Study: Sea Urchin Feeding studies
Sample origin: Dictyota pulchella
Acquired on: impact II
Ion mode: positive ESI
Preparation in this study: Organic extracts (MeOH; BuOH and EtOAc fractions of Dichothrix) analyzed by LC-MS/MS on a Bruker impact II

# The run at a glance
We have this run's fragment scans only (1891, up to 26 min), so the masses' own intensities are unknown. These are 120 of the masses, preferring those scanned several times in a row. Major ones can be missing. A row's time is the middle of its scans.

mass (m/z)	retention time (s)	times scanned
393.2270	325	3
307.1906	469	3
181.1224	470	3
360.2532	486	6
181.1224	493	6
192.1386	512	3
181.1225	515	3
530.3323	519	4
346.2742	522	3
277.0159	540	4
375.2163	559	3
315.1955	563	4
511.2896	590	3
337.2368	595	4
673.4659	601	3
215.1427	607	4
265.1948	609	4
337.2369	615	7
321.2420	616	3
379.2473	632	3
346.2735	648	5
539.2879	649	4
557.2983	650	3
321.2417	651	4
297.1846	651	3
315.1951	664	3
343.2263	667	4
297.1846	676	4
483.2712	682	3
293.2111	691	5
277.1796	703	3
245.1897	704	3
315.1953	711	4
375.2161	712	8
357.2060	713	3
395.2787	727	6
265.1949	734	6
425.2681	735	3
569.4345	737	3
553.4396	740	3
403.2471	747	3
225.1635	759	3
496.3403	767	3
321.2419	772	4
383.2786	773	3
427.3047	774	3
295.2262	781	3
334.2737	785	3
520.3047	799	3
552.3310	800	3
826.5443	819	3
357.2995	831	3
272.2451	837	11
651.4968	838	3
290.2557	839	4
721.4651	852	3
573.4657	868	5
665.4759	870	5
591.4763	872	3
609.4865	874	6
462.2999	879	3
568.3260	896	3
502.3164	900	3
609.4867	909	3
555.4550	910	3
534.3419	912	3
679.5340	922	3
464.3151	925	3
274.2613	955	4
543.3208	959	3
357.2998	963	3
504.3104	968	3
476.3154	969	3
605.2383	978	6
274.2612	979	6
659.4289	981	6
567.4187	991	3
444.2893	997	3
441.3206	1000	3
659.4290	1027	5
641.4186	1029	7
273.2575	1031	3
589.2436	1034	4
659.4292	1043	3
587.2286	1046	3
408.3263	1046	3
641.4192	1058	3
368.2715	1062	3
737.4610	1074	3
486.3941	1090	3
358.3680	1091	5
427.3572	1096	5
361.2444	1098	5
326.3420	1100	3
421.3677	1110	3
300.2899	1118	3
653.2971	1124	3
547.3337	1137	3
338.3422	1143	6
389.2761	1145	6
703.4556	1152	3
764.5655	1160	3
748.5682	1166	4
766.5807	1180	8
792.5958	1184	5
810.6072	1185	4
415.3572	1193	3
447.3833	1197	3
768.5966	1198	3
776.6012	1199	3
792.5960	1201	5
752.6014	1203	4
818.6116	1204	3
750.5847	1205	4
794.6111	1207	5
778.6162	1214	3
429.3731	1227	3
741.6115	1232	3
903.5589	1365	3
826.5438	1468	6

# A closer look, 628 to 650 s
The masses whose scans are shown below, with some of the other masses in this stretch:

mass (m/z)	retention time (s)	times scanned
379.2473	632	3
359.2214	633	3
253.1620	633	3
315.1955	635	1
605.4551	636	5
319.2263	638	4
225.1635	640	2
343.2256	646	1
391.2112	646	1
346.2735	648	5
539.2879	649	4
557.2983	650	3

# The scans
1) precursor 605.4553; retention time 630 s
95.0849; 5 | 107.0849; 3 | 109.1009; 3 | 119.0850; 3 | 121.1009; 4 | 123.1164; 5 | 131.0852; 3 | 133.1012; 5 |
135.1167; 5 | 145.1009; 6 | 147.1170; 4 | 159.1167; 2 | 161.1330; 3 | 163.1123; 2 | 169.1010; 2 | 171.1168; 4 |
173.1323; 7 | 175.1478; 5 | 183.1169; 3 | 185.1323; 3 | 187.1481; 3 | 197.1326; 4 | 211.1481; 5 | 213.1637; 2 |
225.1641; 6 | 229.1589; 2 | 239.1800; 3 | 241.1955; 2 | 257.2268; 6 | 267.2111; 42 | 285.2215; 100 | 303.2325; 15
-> Ion formula C40H61O4+; adduct and structure open.
Assigned peaks:
285.2215 C20H29O+
267.2111 C20H27+
257.2268 C19H29+
225.1641 C17H21+
175.1478 C13H19+
123.1164 C9H15+
95.0849 C7H11+

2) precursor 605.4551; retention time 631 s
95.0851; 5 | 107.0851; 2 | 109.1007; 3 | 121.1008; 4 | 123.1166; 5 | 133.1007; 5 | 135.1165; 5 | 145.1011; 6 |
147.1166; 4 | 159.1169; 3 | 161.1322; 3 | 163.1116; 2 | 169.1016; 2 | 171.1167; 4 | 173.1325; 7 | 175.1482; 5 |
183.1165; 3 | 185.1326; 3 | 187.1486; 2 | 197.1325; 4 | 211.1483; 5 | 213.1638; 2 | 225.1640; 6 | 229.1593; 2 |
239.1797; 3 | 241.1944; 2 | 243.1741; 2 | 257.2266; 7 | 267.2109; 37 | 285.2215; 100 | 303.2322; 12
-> Ion formula C40H61O4+; adduct and structure open.
Assigned peaks:
303.2322 C20H31O2+
285.2215 C20H29O+
267.2109 C20H27+
257.2266 C19H29+
225.1640 C17H21+
175.1482 C13H19+
123.1166 C9H15+
95.0851 C7H11+

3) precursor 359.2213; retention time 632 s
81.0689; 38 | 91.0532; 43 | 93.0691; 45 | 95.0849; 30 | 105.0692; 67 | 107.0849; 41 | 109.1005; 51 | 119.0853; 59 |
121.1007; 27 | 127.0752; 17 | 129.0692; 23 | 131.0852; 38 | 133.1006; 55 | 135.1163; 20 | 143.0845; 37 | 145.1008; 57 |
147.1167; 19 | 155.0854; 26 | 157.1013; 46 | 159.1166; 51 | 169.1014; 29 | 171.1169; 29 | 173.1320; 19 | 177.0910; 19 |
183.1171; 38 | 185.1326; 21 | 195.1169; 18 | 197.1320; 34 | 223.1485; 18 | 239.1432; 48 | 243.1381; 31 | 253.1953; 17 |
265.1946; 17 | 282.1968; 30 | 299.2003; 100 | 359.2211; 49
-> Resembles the [M+H-H2O]+ spectrum of Iloprost (CC#CCC(C)C(O)C=CC1C(O)CC2CC(=CCCCC(=O)O)CC21, m/z 343.2268); the precursor differs by +O. 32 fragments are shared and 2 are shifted. That gives C22H31O4+. The scaffold is a hypothesis.
Assigned peaks:
359.2211 precursor
239.1432 C17H19O+
195.1169 C15H15+
177.0910 C11H13O2+
155.0854 C12H11+
143.0845 C11H11+
129.0692 C10H9+
119.0853 C9H11+
109.1005 C8H13+
107.0849 C8H11+
105.0692 C8H9+
95.0849 C7H11+
93.0691 C7H9+
91.0532 C7H7+
81.0689 C6H9+

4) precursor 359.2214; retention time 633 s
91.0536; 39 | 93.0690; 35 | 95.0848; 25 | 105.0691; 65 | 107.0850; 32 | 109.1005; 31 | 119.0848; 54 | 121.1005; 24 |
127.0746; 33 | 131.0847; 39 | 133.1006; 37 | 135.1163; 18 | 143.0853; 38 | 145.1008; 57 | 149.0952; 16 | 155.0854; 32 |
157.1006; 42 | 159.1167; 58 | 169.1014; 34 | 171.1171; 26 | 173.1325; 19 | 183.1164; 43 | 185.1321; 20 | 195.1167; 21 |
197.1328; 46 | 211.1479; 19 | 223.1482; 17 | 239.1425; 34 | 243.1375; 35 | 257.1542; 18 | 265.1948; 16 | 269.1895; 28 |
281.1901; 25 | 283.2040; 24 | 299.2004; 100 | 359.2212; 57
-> Ion formula C22H31O4+; adduct and structure open.
Assigned peaks:
359.2212 precursor
299.2004 C20H27O2+ loss of C2H4O2
283.2040 C20H27O+ loss of C2H4O3
281.1901 C20H25O+ loss of C2H6O3
269.1895 C19H25O+ loss of C3H6O3
265.1948 C20H25+ loss of C2H6O4
243.1375 C16H19O2+
239.1425 C17H19O+
223.1482 C17H19+
195.1167 C15H15+
155.0854 C12H11+
149.0952 C10H13O+
143.0853 C11H11+
127.0746 C7H11O2+
119.0848 C9H11+
109.1005 C8H13+
107.0850 C8H11+
105.0691 C8H9+
95.0848 C7H11+
93.0690 C7H9+
91.0536 C7H7+

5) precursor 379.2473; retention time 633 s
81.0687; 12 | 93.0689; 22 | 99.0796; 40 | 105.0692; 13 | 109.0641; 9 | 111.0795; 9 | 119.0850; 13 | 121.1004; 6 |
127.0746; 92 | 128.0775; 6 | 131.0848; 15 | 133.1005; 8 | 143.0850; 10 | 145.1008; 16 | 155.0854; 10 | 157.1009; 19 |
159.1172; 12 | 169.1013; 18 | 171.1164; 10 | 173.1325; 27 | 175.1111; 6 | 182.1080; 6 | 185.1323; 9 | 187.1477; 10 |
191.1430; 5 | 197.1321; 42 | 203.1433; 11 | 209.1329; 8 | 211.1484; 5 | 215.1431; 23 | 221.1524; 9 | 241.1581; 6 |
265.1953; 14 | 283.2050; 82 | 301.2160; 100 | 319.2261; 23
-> Likely formula C22H34O5 ([M+H]+, ion C22H35O5+).
Assigned peaks:
319.2261 C20H31O3+ loss of C2H4O2
301.2160 C20H29O2+ loss of C2H6O3
283.2050 C20H27O+
265.1953 C20H25+
221.1524 C14H21O2+
215.1431 C15H19O+
203.1433 C14H19O+
191.1430 C13H19O+
187.1477 C14H19+
175.1111 C12H15O+
155.0854 C12H11+
143.0850 C11H11+
127.0746 C7H11O2+
119.0850 C9H11+
111.0795 C7H11O+
109.0641 C7H9O+
105.0692 C8H9+
99.0796 C6H11O+
93.0689 C7H9+
81.0687 C6H9+

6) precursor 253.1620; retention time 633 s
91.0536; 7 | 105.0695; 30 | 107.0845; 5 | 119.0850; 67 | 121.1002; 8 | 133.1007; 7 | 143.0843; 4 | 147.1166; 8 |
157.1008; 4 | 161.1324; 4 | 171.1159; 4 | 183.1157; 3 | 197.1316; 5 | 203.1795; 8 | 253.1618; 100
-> Tentative composition C15H25OS+.
Assigned peaks:
253.1618 precursor
203.1795 C15H23+ loss of H2OS
161.1324 C12H17+ loss of C3H8OS
119.0850 C9H11+
107.0845 C8H11+
105.0695 C8H9+
91.0536 C7H7+

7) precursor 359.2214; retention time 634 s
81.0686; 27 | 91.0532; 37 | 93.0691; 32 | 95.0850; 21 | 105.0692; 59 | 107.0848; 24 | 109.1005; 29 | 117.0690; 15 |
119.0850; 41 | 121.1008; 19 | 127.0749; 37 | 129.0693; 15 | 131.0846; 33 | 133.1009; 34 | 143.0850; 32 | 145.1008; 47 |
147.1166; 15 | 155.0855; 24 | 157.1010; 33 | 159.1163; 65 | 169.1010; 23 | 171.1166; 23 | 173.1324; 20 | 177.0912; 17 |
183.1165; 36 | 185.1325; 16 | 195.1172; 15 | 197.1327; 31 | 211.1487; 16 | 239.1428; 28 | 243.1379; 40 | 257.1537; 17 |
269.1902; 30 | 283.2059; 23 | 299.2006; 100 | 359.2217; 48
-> Ion formula C22H31O4+; adduct and structure open.
Assigned peaks:
359.2217 precursor
299.2006 C20H27O2+ loss of C2H4O2
283.2059 C20H27O+ loss of C2H4O3
269.1902 C19H25O+ loss of C3H6O3
257.1537 C17H21O2+
243.1379 C16H19O2+
239.1428 C17H19O+
195.1172 C15H15+
177.0912 C11H13O2+
155.0855 C12H11+
143.0850 C11H11+
129.0693 C10H9+
127.0749 C7H11O2+
119.0850 C9H11+
117.0690 C9H9+
109.1005 C8H13+
107.0848 C8H11+
105.0692 C8H9+
95.0850 C7H11+
93.0691 C7H9+
91.0532 C7H7+

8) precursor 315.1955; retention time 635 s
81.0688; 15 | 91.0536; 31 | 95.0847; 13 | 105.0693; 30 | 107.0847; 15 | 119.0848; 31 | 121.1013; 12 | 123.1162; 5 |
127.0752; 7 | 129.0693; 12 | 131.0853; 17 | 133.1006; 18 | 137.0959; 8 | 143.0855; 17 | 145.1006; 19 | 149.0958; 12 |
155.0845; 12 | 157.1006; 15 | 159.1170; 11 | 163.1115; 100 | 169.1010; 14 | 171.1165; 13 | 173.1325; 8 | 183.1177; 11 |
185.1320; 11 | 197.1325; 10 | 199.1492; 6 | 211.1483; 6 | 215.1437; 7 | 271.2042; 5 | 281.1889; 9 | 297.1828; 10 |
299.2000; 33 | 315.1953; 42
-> Ion formula C20H27O3+; adduct and structure open.
Assigned peaks:
315.1953 precursor
297.1828 C20H25O2+ loss of H2O
271.2042 C19H27O+ loss of CO2
163.1115 C11H15O+
155.0845 C12H11+
149.0958 C10H13O+
143.0855 C11H11+
137.0959 C9H13O+
129.0693 C10H9+
127.0752 C7H11O2+
123.1162 C9H15+
119.0848 C9H11+
107.0847 C8H11+
105.0693 C8H9+
95.0847 C7H11+
91.0536 C7H7+
81.0688 C6H9+

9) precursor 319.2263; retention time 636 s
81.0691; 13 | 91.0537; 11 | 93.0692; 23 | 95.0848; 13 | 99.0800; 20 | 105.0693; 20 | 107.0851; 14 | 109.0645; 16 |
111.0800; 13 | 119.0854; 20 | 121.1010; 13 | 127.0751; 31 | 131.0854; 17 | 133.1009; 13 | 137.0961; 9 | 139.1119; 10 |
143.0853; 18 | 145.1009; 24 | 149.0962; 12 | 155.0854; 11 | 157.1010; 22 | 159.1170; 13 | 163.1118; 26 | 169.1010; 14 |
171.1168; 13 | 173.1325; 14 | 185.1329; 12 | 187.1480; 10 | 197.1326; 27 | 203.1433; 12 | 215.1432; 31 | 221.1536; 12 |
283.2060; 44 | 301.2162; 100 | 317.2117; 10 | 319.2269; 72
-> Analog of nandrolone (CC12CCC3C4=C(CCC3C1CCC2O)CC(=O)CC4); mass difference +44.0262, +C2H4O. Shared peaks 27, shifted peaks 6. Likely C20H30O3, observed as [M+H]+. Treat the relationship as a lead only.
Assigned peaks:
319.2269 precursor
301.2162 C20H29O2+ loss of H2O
283.2060 C20H27O+ loss of 2 H2O
215.1432 C15H19O+
203.1433 C14H19O+
187.1480 C14H19+
163.1118 C11H15O+
149.0962 C10H13O+
143.0853 C11H11+
139.1119 C9H15O+
137.0961 C9H13O+
127.0751 C7H11O2+
119.0854 C9H11+
111.0800 C7H11O+
109.0645 C7H9O+
107.0851 C8H11+
105.0693 C8H9+
95.0848 C7H11+
93.0692 C7H9+
91.0537 C7H7+
81.0691 C6H9+

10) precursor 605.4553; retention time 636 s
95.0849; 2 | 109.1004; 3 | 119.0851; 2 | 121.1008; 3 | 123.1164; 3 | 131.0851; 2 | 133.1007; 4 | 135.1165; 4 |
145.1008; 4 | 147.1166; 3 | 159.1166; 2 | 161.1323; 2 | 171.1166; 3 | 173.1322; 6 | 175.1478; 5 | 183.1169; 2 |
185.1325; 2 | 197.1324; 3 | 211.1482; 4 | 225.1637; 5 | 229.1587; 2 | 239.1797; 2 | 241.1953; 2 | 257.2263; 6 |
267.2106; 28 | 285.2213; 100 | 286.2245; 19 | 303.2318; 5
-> Ion formula C40H61O4+; adduct and structure open.
Assigned peaks:
303.2318 C20H31O2+
285.2213 C20H29O+
267.2106 C20H27+
257.2263 C19H29+
225.1637 C17H21+
175.1478 C13H19+

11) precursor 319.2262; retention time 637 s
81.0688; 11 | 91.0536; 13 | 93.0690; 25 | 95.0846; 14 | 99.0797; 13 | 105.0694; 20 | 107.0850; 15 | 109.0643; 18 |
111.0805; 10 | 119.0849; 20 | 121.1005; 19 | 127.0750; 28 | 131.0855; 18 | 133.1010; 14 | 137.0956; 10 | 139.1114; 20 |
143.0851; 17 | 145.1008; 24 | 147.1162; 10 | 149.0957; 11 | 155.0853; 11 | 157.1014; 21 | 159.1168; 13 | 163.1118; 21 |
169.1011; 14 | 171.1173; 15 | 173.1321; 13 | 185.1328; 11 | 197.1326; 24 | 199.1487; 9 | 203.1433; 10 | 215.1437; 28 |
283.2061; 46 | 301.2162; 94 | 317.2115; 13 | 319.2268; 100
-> Ion formula C20H31O3+; adduct and structure open.
Assigned peaks:
319.2268 precursor
301.2162 C20H29O2+ loss of H2O
283.2061 C20H27O+ loss of 2 H2O
203.1433 C14H19O+
163.1118 C11H15O+
155.0853 C12H11+
149.0957 C10H13O+
143.0851 C11H11+
139.1114 C9H15O+
137.0956 C9H13O+
127.0750 C7H11O2+
119.0849 C9H11+
111.0805 C7H11O+
109.0643 C7H9O+
107.0850 C8H11+
105.0694 C8H9+
99.0797 C6H11O+
95.0846 C7H11+
93.0690 C7H9+
91.0536 C7H7+
81.0688 C6H9+

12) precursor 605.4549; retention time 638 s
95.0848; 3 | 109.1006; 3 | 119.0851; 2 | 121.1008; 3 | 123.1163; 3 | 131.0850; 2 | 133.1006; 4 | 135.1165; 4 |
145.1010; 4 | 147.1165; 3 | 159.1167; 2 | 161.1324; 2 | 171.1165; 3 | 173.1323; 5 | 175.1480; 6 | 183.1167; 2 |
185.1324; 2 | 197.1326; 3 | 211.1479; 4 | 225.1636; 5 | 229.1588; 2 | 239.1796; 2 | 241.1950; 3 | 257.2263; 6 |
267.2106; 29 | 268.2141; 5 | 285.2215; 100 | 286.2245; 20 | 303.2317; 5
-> Ion formula C40H61O4+; adduct and structure open.
Assigned peaks:
303.2317 C20H31O2+
285.2215 C20H29O+
267.2106 C20H27+
257.2263 C19H29+
225.1636 C17H21+
175.1480 C13H19+

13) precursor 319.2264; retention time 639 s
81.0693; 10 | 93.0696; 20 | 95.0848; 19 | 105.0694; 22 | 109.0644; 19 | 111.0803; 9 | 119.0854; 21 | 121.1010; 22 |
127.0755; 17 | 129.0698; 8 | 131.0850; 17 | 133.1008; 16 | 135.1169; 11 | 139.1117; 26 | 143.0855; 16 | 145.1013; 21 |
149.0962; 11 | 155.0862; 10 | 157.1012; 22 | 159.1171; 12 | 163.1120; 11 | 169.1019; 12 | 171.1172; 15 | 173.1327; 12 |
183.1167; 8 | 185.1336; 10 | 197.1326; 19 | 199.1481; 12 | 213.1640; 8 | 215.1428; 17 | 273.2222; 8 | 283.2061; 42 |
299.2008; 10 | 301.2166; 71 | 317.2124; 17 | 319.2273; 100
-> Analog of pregnenolone (CC(=O)C1CCC2C3CC=C4CC(O)CCC4(C)C3CCC12C); mass difference +1.9793, +O -CH2. (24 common, 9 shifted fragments) Formula C20H30O3, [M+H]+. Treat the relationship as a lead only.
Assigned peaks:
319.2273 precursor
301.2166 C20H29O2+ loss of H2O
283.2061 C20H27O+ loss of 2 H2O
215.1428 C15H19O+
213.1640 C16H21+
199.1481 C15H19+
163.1120 C11H15O+
149.0962 C10H13O+
143.0855 C11H11+
129.0698 C10H9+
119.0854 C9H11+
111.0803 C7H11O+
109.0644 C7H9O+
105.0694 C8H9+
95.0848 C7H11+
93.0696 C7H9+
81.0693 C6H9+

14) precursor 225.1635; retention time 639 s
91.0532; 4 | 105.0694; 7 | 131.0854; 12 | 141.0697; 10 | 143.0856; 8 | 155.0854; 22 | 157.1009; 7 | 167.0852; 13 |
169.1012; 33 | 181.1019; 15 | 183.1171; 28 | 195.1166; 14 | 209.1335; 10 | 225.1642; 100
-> Ion formula C17H21+; adduct and structure open.
Assigned peaks:
225.1642 precursor
195.1166 C15H15+ loss of C2H6
167.0852 C13H11+ loss of C4H10
155.0854 C12H11+ loss of C5H10
143.0856 C11H11+ loss of C6H10
141.0697 C11H9+ loss of C6H12
105.0694 C8H9+
91.0532 C7H7+

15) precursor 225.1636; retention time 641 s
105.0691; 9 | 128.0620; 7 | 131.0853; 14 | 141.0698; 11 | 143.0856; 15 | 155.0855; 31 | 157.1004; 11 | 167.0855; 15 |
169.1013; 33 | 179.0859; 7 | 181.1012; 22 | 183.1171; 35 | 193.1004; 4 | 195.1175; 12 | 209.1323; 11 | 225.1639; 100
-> Ion formula C17H21+; adduct and structure open.
Assigned peaks:
225.1639 precursor
209.1323 C16H17+ loss of CH4
181.1012 C14H13+ loss of C3H8
167.0855 C13H11+ loss of C4H10
155.0855 C12H11+ loss of C5H10
143.0856 C11H11+ loss of C6H10
141.0698 C11H9+ loss of C6H12
128.0620 C10H8+•
105.0691 C8H9+

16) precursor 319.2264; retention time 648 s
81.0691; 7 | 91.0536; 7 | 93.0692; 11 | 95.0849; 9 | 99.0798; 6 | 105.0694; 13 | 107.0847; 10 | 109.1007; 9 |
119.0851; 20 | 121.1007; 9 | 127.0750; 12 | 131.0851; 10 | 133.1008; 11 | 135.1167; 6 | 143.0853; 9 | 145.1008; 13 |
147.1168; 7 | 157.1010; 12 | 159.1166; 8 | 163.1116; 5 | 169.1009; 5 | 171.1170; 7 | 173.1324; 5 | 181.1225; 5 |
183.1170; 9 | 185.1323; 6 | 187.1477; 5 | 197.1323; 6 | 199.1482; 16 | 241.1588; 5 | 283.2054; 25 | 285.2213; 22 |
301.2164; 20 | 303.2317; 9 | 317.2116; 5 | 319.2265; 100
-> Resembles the [M+H]+ spectrum of pregnenolone (CC(=O)C1CCC2C3CC=C4CC(O)CCC4(C)C3CCC12C, m/z 317.2475); the precursor differs by +O -CH2. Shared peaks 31, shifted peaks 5. That gives C20H30O3 ([M+H]+). The formula is firmer than the structure.
Assigned peaks:
319.2265 precursor
301.2164 C20H29O2+ loss of H2O
283.2054 C20H27O+ loss of 2 H2O
241.1588 C17H21O+
199.1482 C15H19+
187.1477 C14H19+
163.1116 C11H15O+
143.0853 C11H11+
119.0851 C9H11+
109.1007 C8H13+
107.0847 C8H11+
105.0694 C8H9+
95.0849 C7H11+
93.0692 C7H9+
91.0536 C7H7+
81.0691 C6H9+

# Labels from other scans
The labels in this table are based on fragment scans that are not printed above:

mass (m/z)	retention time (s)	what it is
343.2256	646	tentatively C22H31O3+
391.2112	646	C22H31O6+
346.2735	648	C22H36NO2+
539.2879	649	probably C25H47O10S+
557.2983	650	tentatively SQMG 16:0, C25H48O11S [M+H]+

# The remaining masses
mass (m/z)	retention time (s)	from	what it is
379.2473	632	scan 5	probably C22H34O5 [M+H]+
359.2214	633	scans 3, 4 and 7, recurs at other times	C22H31O4+ (perhaps background, or a peak's tail)
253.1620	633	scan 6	tentatively C15H25OS+
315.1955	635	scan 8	C20H27O3+
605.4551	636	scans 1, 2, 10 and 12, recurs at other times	C40H61O4+ (perhaps background, or a peak's tail)
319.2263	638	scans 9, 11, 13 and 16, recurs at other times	probably C20H30O3 [M+H]+ (perhaps background, or a peak's tail)
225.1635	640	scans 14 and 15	C17H21+